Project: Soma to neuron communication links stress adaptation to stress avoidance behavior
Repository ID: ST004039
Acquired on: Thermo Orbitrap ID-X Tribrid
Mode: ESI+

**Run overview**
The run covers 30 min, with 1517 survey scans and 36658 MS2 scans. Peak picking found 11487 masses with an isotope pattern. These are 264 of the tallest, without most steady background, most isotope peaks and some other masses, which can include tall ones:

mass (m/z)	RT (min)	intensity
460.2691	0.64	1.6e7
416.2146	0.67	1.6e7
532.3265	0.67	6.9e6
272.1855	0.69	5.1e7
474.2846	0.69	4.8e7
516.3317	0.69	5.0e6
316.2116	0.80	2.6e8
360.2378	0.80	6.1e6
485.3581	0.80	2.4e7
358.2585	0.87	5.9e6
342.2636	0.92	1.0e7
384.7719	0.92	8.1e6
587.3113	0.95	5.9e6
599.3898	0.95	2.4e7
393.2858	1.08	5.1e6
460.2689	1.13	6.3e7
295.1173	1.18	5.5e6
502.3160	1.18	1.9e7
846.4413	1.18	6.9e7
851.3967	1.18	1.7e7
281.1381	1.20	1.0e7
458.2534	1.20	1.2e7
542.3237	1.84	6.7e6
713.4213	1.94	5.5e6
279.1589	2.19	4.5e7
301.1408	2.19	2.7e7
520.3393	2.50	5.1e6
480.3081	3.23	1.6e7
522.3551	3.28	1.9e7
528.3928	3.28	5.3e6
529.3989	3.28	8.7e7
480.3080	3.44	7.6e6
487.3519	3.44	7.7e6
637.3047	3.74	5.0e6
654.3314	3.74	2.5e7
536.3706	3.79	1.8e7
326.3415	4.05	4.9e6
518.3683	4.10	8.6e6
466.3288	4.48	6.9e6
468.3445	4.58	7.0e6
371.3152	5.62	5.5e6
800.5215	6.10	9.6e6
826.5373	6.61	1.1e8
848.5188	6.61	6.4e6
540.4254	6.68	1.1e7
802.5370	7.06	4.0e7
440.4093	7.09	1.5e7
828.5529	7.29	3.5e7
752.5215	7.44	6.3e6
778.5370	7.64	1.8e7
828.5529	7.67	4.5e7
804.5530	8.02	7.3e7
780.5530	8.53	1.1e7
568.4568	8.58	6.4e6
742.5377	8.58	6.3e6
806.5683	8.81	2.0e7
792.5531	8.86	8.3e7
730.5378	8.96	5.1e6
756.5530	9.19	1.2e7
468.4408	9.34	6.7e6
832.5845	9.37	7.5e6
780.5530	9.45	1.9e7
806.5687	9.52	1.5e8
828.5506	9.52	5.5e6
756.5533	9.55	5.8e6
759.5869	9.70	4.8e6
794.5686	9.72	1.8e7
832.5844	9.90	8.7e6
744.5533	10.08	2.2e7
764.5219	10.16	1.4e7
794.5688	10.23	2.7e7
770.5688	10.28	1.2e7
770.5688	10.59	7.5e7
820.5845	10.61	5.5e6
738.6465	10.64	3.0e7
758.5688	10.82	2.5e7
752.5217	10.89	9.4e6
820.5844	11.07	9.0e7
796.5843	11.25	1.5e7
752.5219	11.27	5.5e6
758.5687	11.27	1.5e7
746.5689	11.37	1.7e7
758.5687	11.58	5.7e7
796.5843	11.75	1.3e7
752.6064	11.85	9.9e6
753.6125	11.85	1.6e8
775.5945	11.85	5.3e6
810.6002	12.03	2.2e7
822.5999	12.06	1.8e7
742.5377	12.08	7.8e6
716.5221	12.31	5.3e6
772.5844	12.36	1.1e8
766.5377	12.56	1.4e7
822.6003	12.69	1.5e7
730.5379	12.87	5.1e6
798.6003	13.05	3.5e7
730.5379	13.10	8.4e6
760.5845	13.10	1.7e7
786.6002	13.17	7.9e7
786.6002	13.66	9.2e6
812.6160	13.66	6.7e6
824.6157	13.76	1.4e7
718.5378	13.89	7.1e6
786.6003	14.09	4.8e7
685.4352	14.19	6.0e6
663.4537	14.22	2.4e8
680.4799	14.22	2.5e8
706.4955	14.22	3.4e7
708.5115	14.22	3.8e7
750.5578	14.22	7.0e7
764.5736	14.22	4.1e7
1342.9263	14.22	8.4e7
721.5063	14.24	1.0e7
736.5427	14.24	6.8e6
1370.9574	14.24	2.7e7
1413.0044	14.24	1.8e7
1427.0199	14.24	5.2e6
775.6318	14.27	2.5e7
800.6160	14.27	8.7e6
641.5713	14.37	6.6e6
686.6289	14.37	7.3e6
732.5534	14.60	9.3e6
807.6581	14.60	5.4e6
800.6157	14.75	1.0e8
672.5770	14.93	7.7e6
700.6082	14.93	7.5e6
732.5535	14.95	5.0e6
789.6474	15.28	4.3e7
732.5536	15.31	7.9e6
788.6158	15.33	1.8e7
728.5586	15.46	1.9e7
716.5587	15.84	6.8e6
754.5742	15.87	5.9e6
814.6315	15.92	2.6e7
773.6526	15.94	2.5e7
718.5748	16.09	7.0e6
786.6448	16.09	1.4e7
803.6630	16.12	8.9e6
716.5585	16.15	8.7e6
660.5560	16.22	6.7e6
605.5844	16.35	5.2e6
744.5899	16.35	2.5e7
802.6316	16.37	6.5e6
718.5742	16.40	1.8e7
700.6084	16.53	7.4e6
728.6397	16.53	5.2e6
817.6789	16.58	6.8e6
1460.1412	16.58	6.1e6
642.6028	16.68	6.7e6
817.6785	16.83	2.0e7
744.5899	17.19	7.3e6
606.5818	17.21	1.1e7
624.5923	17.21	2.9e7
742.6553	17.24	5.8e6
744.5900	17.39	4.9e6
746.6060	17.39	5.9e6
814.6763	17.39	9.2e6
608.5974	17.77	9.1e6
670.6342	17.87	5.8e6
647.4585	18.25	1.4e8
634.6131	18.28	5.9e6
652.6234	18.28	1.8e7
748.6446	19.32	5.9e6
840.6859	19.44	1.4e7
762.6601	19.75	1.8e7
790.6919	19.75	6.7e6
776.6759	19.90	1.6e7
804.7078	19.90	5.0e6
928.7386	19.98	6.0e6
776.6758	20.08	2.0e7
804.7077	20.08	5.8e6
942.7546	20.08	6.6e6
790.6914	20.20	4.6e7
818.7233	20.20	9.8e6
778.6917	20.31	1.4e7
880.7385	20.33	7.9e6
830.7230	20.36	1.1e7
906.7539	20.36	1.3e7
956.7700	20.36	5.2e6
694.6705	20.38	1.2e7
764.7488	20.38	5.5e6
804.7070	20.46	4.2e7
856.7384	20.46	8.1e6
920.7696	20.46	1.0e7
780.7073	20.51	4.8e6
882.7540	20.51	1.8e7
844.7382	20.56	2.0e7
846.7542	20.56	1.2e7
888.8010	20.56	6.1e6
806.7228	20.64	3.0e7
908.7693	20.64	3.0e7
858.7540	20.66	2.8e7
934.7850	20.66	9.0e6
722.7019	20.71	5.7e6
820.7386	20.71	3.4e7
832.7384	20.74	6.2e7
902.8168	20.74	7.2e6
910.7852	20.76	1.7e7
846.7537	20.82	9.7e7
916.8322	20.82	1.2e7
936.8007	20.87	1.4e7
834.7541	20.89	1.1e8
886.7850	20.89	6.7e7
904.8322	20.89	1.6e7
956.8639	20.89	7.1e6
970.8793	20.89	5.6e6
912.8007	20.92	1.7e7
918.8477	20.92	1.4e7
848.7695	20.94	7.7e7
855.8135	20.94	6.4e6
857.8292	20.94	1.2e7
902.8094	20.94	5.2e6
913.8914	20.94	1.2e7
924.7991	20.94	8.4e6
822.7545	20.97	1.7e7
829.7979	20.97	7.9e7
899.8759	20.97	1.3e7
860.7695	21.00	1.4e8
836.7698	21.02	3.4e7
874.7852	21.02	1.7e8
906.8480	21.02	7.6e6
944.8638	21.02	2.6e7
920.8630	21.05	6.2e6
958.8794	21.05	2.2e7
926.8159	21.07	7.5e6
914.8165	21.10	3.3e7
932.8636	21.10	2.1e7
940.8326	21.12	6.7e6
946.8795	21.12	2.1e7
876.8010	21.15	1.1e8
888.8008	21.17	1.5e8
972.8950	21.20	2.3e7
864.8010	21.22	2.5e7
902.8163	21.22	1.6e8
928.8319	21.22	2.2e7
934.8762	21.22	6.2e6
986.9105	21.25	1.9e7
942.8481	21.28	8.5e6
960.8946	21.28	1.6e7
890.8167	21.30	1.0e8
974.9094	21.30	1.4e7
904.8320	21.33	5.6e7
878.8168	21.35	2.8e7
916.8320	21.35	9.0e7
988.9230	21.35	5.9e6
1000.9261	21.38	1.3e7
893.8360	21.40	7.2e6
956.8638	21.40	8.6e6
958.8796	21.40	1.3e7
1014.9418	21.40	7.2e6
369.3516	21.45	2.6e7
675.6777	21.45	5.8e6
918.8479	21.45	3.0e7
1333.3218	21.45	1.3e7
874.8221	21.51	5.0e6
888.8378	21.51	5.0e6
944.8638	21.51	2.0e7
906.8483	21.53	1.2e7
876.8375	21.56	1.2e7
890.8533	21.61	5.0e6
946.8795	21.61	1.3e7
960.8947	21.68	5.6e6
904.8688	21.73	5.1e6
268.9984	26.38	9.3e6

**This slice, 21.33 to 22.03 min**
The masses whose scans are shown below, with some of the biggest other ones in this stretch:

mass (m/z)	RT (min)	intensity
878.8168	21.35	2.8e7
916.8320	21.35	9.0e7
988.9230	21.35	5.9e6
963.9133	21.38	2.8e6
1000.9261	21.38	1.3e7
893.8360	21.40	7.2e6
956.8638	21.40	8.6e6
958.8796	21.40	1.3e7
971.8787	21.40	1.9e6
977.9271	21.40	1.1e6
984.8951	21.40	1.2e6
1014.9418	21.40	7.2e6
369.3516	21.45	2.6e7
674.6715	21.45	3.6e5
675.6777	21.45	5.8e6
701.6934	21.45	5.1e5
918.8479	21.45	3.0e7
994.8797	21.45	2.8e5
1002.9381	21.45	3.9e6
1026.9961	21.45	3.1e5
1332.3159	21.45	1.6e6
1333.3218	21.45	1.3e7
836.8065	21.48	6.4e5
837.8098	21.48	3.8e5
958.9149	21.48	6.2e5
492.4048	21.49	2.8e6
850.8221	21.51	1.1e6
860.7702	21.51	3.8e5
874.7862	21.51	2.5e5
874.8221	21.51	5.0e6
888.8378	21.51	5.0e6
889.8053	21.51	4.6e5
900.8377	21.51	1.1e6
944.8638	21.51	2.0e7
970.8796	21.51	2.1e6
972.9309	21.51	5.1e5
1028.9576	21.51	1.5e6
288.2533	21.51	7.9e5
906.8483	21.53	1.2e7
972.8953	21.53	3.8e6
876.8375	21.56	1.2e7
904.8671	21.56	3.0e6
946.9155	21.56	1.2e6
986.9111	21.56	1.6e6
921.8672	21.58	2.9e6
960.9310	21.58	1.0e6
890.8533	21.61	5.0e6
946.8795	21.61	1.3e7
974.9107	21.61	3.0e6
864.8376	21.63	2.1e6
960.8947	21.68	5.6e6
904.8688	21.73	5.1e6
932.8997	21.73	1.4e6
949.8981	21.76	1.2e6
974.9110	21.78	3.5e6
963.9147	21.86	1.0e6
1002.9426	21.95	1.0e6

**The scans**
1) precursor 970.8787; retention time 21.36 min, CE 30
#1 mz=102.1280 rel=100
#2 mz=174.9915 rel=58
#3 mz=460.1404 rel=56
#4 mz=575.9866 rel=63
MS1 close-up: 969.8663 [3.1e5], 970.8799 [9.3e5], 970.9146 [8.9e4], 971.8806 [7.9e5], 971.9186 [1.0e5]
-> Best ion formula, uncertain: C62H116NO6+. Much of the strong signal is not assigned to this ion.

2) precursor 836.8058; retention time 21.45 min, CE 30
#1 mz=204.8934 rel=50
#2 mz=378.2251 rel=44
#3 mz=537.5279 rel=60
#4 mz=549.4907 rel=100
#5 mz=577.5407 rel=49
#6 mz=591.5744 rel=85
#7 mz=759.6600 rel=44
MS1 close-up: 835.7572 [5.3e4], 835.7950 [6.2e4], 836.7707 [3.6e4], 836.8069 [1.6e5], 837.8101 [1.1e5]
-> Best ion formula, uncertain: C53H106NO5+.

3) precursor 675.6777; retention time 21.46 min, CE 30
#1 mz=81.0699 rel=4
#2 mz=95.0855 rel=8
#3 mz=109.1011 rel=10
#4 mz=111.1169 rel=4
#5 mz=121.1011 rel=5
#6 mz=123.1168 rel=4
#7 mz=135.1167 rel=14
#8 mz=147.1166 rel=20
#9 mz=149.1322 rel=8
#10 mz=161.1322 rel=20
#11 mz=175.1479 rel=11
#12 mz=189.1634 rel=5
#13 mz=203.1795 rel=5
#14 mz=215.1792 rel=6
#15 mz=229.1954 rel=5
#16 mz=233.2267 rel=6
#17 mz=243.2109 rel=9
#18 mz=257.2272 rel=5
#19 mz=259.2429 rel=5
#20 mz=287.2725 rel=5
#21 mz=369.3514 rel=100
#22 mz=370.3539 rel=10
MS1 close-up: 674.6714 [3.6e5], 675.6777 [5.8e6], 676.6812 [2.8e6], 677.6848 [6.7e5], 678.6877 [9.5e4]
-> Tentative formulas, best first: C44H87N2O2+, score 0.20. Fragments with one fitting formula: 161.1322 C12H17+, 149.1322 C11H17+, 147.1166 C11H15+, 135.1167 C10H15+, 121.1011 C9H13+, 109.1011 C8H13+, 95.0855 C7H11+.

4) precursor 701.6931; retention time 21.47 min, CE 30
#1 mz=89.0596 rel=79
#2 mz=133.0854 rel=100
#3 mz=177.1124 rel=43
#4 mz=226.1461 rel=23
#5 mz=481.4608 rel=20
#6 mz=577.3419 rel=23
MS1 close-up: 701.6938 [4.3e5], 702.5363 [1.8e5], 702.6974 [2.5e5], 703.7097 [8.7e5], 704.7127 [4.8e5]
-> Fragments with one fitting formula: 133.0854 C6H13O3+, 89.0596 C4H9O2+. Commonly read as 133.0854 (polyethylene glycol unit), 89.0596 (polyethylene glycol unit), though other structures fit.

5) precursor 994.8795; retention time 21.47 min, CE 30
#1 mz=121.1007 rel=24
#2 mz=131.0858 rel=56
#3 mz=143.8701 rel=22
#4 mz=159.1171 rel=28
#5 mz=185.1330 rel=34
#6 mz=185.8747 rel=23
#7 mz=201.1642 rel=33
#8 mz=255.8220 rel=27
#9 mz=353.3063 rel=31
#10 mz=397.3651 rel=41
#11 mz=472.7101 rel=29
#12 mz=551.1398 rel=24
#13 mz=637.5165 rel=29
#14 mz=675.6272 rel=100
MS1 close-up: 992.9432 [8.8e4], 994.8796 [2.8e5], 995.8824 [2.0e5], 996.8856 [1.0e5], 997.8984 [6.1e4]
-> Composition C64H116NO6+; not identified further. Likely class: Glycerolipids.
Assigned peaks: 675.6272 C44H83O4+ | 637.5165 C42H69O4+ | 353.3063 C25H39N+• | 201.1642 C15H21+ | 185.1330 C14H17+ | 159.1171 C12H15+ | 131.0858 C10H11+ | 121.1007 C9H13+

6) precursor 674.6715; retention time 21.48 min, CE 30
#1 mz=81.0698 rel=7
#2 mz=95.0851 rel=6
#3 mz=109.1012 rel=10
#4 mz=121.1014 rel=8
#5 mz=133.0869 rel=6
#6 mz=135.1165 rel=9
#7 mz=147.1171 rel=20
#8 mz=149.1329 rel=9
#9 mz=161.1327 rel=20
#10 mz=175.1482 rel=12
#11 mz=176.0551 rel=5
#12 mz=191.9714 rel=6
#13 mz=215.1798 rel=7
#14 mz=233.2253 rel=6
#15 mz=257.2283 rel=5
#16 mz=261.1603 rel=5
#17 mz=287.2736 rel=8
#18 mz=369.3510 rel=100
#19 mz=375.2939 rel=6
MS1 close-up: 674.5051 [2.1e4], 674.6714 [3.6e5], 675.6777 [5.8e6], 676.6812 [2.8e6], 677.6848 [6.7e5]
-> Fragments with one fitting formula: 135.1165 C10H15+, 121.1014 C9H13+, 109.1012 C8H13+, 95.0851 C7H11+, 81.0698 C6H9+.

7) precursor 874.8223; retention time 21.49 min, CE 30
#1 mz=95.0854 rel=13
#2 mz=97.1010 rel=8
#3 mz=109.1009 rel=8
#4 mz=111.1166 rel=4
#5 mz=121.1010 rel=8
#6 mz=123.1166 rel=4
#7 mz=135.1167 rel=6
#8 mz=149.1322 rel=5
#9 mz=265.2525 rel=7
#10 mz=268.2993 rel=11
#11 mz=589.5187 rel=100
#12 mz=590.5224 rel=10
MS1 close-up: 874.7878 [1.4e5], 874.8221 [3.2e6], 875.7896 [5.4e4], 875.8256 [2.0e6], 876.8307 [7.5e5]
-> Best ion formula, uncertain: C56H108NO5+.
Assigned peaks: 589.5187 C38H69O4+ | 268.2993 C18H38N+ | 265.2525 C18H33O+ | 149.1322 C11H17+ | 135.1167 C10H15+ | 121.1010 C9H13+ | 109.1009 C8H13+ | 97.1010 C7H13+ | 95.0854 C7H11+

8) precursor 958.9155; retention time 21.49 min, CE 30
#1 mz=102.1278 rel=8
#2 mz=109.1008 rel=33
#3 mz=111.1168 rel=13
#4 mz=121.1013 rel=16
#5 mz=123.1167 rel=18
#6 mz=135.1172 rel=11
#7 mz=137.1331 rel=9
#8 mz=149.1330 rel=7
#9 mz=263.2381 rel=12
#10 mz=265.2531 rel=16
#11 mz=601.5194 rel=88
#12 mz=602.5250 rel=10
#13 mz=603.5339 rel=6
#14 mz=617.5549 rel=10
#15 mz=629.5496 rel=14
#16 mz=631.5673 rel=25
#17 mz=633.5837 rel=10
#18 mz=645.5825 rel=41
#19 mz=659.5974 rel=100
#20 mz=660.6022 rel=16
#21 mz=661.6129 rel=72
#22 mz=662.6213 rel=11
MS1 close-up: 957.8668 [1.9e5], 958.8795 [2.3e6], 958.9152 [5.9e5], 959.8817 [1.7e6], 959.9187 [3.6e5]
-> Best ion formula, uncertain: C62H120NO5+. This ion alone may not settle the call. The spectrum may be mixed.
Assigned peaks: 661.6129 C43H81O4+ | 659.5974 C43H79O4+ | 645.5825 C42H77O4+ | 603.5339 C39H71O4+ | 265.2531 C18H33O+ | 149.1330 C11H17+ | 137.1331 C10H17+ | 135.1172 C10H15+ | 123.1167 C9H15+ | 121.1013 C9H13+ | 111.1168 C8H15+ | 109.1008 C8H13+ | 102.1278 C6H16N+

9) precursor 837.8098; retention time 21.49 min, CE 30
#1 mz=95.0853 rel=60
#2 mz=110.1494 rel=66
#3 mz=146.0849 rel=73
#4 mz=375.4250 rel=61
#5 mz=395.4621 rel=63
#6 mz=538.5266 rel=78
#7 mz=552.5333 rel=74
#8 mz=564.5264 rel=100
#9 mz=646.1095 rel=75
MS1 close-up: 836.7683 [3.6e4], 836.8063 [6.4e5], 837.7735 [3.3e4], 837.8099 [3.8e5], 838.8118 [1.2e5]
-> Composition C53H106NO5+; not identified further. The selected precursor is its M+1 isotope peak.

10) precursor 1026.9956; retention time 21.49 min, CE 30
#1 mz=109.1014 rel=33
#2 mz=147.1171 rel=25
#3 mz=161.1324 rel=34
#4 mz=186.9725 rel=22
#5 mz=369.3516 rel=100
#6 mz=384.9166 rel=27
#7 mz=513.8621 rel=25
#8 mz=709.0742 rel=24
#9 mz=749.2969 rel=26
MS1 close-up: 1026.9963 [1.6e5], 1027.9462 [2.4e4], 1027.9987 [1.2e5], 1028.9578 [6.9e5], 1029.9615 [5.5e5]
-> Fragments with one fitting formula: 161.1324 C12H17+, 109.1014 C8H13+.

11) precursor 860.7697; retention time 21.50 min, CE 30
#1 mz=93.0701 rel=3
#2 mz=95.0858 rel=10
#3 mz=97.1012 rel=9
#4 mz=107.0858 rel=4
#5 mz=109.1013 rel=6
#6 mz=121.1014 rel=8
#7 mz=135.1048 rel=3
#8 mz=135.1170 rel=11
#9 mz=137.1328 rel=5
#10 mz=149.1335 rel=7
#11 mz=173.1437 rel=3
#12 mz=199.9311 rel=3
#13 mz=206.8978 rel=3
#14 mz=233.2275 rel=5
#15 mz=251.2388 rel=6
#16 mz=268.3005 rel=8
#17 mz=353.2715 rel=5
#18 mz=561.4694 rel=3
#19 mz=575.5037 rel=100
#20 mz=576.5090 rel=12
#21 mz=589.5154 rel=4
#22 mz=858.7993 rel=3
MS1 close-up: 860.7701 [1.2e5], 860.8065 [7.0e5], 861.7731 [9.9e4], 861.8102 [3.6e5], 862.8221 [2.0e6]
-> Likely formula C54H98O6 ([M+NH4]+, ion C54H102NO6+). Likely class: Glycerolipids.
Assigned peaks: 575.5037 C37H67O4+ | 137.1328 C10H17+ | 135.1170 C10H15+ | 121.1014 C9H13+ | 109.1013 C8H13+ | 97.1012 C7H13+ | 95.0858 C7H11+

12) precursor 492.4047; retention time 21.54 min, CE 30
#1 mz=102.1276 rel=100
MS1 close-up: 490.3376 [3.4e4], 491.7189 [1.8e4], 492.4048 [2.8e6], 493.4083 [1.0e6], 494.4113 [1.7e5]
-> Best ion formula, uncertain: C30H54NO4+.
Assigned peaks: 102.1276 C6H16N+

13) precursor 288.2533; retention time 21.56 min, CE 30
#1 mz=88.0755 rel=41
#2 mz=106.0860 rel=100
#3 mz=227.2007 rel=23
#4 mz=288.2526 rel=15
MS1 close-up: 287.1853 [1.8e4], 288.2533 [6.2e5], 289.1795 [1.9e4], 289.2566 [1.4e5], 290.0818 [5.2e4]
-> [M+H]+ of C16H33NO3: Lauryl diethanolamide, CCCCCCCCCCCC(=O)N(CCO)CCO, or an isomer much like it. Likely class: Fatty Acyls.
Possible structures for C16H33NO3 [M+H]+ (probability): Lauryl diethanolamide, CCCCCCCCCCCC(=O)N(CCO)CCO 16% | other 84%
Assigned peaks: 288.2526 C16H34NO3+ (precursor) | 227.2007 C14H27O2+ (C2H7NO lost) | 106.0860 C4H12NO2+ | 88.0755 C4H10NO+

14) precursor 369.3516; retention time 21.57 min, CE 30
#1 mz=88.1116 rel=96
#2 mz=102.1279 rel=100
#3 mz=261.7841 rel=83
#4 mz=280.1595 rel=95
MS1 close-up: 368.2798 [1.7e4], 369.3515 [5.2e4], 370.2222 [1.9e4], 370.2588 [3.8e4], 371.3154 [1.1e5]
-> Composition C27H45+; not identified further. A better scan would help confirm this. Much of the strong signal is not assigned to this ion.

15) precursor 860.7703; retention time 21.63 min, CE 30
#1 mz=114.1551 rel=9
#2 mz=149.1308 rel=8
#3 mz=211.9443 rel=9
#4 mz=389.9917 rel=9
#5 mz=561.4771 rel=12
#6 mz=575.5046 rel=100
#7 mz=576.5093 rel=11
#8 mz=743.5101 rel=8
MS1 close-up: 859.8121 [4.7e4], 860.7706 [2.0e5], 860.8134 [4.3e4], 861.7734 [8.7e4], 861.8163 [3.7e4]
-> triacylglycerol; TG 51:3; C54H98O6; [M+NH4]+.

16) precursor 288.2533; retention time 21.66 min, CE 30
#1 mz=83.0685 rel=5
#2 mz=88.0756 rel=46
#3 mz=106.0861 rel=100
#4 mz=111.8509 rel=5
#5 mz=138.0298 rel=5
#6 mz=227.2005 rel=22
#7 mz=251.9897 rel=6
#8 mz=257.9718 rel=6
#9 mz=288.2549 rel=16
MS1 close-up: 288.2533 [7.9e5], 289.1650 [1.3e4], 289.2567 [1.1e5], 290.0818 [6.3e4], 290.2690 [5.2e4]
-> [M+H]+ of C16H33NO3: Lauryl diethanolamide, CCCCCCCCCCCC(=O)N(CCO)CCO, or an isomer much like it.
Possible structures for C16H33NO3 [M+H]+ (probability): Lauryl diethanolamide, CCCCCCCCCCCC(=O)N(CCO)CCO 16% | other 84%
Assigned peaks: 288.2549 C16H34NO3+ (precursor) | 227.2005 C14H27O2+ (C2H7NO lost) | 106.0861 C4H12NO2+ | 88.0756 C4H10NO+

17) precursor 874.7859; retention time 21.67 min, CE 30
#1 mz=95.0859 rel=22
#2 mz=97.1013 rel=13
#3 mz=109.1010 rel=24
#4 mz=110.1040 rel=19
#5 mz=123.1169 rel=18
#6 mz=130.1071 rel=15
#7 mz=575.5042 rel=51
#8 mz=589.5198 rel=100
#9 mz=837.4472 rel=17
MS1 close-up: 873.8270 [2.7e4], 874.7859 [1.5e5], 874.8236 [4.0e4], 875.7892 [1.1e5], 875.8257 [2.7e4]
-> triacylglycerol; TG 52:3; C55H100O6; [M+NH4]+.
Assigned peaks: 575.5042 C37H67O4+ | 123.1169 C9H15+ | 109.1010 C8H13+ | 97.1013 C7H13+ | 95.0859 C7H11+

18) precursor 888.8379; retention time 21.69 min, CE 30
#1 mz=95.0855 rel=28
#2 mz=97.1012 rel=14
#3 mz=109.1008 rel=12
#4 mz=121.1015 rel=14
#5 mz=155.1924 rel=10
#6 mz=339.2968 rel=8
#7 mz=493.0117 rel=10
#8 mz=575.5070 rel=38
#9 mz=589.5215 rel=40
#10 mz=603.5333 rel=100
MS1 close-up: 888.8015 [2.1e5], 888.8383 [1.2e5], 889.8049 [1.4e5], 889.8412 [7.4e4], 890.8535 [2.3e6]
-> Best ion formula, uncertain: C57H110NO5+. The spectrum may be mixed.
Assigned peaks: 603.5333 C39H71O4+ | 121.1015 C9H13+ | 109.1008 C8H13+ | 97.1012 C7H13+ | 95.0855 C7H11+

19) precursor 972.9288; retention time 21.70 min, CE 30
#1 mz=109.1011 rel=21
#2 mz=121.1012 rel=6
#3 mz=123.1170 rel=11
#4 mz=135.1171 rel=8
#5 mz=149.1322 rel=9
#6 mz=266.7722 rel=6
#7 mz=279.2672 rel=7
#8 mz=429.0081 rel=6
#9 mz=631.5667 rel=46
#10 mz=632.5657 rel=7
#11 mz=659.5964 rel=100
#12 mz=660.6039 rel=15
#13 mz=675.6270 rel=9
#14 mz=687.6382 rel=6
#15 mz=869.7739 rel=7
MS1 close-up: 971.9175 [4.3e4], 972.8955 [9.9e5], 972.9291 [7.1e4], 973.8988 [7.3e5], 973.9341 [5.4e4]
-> Fragments with one fitting formula: 149.1322 C11H17+, 123.1170 C9H15+, 121.1012 C9H13+, 109.1011 C8H13+. The spectrum may be mixed.

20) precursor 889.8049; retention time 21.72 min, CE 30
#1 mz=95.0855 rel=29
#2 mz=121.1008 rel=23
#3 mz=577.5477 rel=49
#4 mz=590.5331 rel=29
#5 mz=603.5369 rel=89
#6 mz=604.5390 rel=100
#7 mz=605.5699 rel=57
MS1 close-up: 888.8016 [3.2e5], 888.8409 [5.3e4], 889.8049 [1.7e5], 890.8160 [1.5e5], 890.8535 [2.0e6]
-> Composition C56H106NO6+; not identified further. The selected precursor is its M+1 isotope peak.

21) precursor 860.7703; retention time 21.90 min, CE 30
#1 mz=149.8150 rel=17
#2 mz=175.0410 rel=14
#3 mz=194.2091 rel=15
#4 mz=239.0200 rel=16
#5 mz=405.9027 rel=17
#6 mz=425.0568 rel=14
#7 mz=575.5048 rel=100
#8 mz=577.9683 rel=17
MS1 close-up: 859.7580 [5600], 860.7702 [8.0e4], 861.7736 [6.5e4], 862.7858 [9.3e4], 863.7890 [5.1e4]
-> Level 3: TG 51:3 | C54H98O6 | [M+NH4]+.

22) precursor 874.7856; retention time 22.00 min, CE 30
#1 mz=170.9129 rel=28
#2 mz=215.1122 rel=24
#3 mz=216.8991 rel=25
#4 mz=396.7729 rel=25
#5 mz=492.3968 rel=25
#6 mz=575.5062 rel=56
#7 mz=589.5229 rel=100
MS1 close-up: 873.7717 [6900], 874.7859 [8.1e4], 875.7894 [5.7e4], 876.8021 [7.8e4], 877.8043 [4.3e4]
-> Best ion formula, uncertain: C55H104NO6+.

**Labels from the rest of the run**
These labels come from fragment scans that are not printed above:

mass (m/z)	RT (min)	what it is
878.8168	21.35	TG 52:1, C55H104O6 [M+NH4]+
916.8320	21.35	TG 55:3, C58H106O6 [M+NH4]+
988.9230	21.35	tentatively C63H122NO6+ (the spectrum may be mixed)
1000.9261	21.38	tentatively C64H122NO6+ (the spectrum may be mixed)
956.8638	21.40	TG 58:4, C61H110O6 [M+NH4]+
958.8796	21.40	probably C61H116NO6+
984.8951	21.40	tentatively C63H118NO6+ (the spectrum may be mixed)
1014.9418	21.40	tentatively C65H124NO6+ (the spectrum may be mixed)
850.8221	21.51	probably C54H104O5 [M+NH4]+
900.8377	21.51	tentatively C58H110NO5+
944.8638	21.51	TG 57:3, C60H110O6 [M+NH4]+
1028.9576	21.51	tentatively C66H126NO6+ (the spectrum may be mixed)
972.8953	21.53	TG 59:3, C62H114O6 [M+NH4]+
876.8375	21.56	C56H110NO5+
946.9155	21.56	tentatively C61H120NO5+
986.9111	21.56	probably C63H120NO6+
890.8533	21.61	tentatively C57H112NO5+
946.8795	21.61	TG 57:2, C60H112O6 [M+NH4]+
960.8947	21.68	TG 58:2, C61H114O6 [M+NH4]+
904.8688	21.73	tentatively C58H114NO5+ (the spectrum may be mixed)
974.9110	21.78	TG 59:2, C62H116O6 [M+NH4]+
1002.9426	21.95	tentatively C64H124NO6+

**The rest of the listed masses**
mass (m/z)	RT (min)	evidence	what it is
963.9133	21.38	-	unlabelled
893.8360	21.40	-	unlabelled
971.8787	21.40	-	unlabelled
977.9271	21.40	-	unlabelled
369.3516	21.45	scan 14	probably C27H45+ (the spectrum may be mixed)
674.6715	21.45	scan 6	unlabelled
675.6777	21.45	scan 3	unlabelled
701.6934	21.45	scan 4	unlabelled
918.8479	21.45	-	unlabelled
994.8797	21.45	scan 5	C64H116NO6+
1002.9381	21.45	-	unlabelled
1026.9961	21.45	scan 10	unlabelled
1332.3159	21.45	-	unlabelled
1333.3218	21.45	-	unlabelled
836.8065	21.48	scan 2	tentatively C53H106NO5+
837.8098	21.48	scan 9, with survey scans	probably an isotope peak of 836.8065
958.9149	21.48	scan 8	tentatively C62H120NO5+ (the spectrum may be mixed)
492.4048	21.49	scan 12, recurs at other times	tentatively C30H54NO4+ (perhaps background, or a peak's tail)
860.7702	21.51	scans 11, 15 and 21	TG 51:3, C54H98O6 [M+NH4]+
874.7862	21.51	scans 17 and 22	TG 52:3, C55H100O6 [M+NH4]+
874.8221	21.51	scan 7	tentatively C56H108NO5+
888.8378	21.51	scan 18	tentatively C57H110NO5+ (the spectrum may be mixed)
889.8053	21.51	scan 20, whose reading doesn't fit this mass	unlabelled
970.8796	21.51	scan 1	tentatively C62H116NO6+ (the spectrum may be mixed)
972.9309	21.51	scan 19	unlabelled
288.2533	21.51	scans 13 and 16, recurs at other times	Lauryl diethanolamide or an isomer, C16H33NO3 [M+H]+, usually a lab contaminant (perhaps background, or a peak's tail)
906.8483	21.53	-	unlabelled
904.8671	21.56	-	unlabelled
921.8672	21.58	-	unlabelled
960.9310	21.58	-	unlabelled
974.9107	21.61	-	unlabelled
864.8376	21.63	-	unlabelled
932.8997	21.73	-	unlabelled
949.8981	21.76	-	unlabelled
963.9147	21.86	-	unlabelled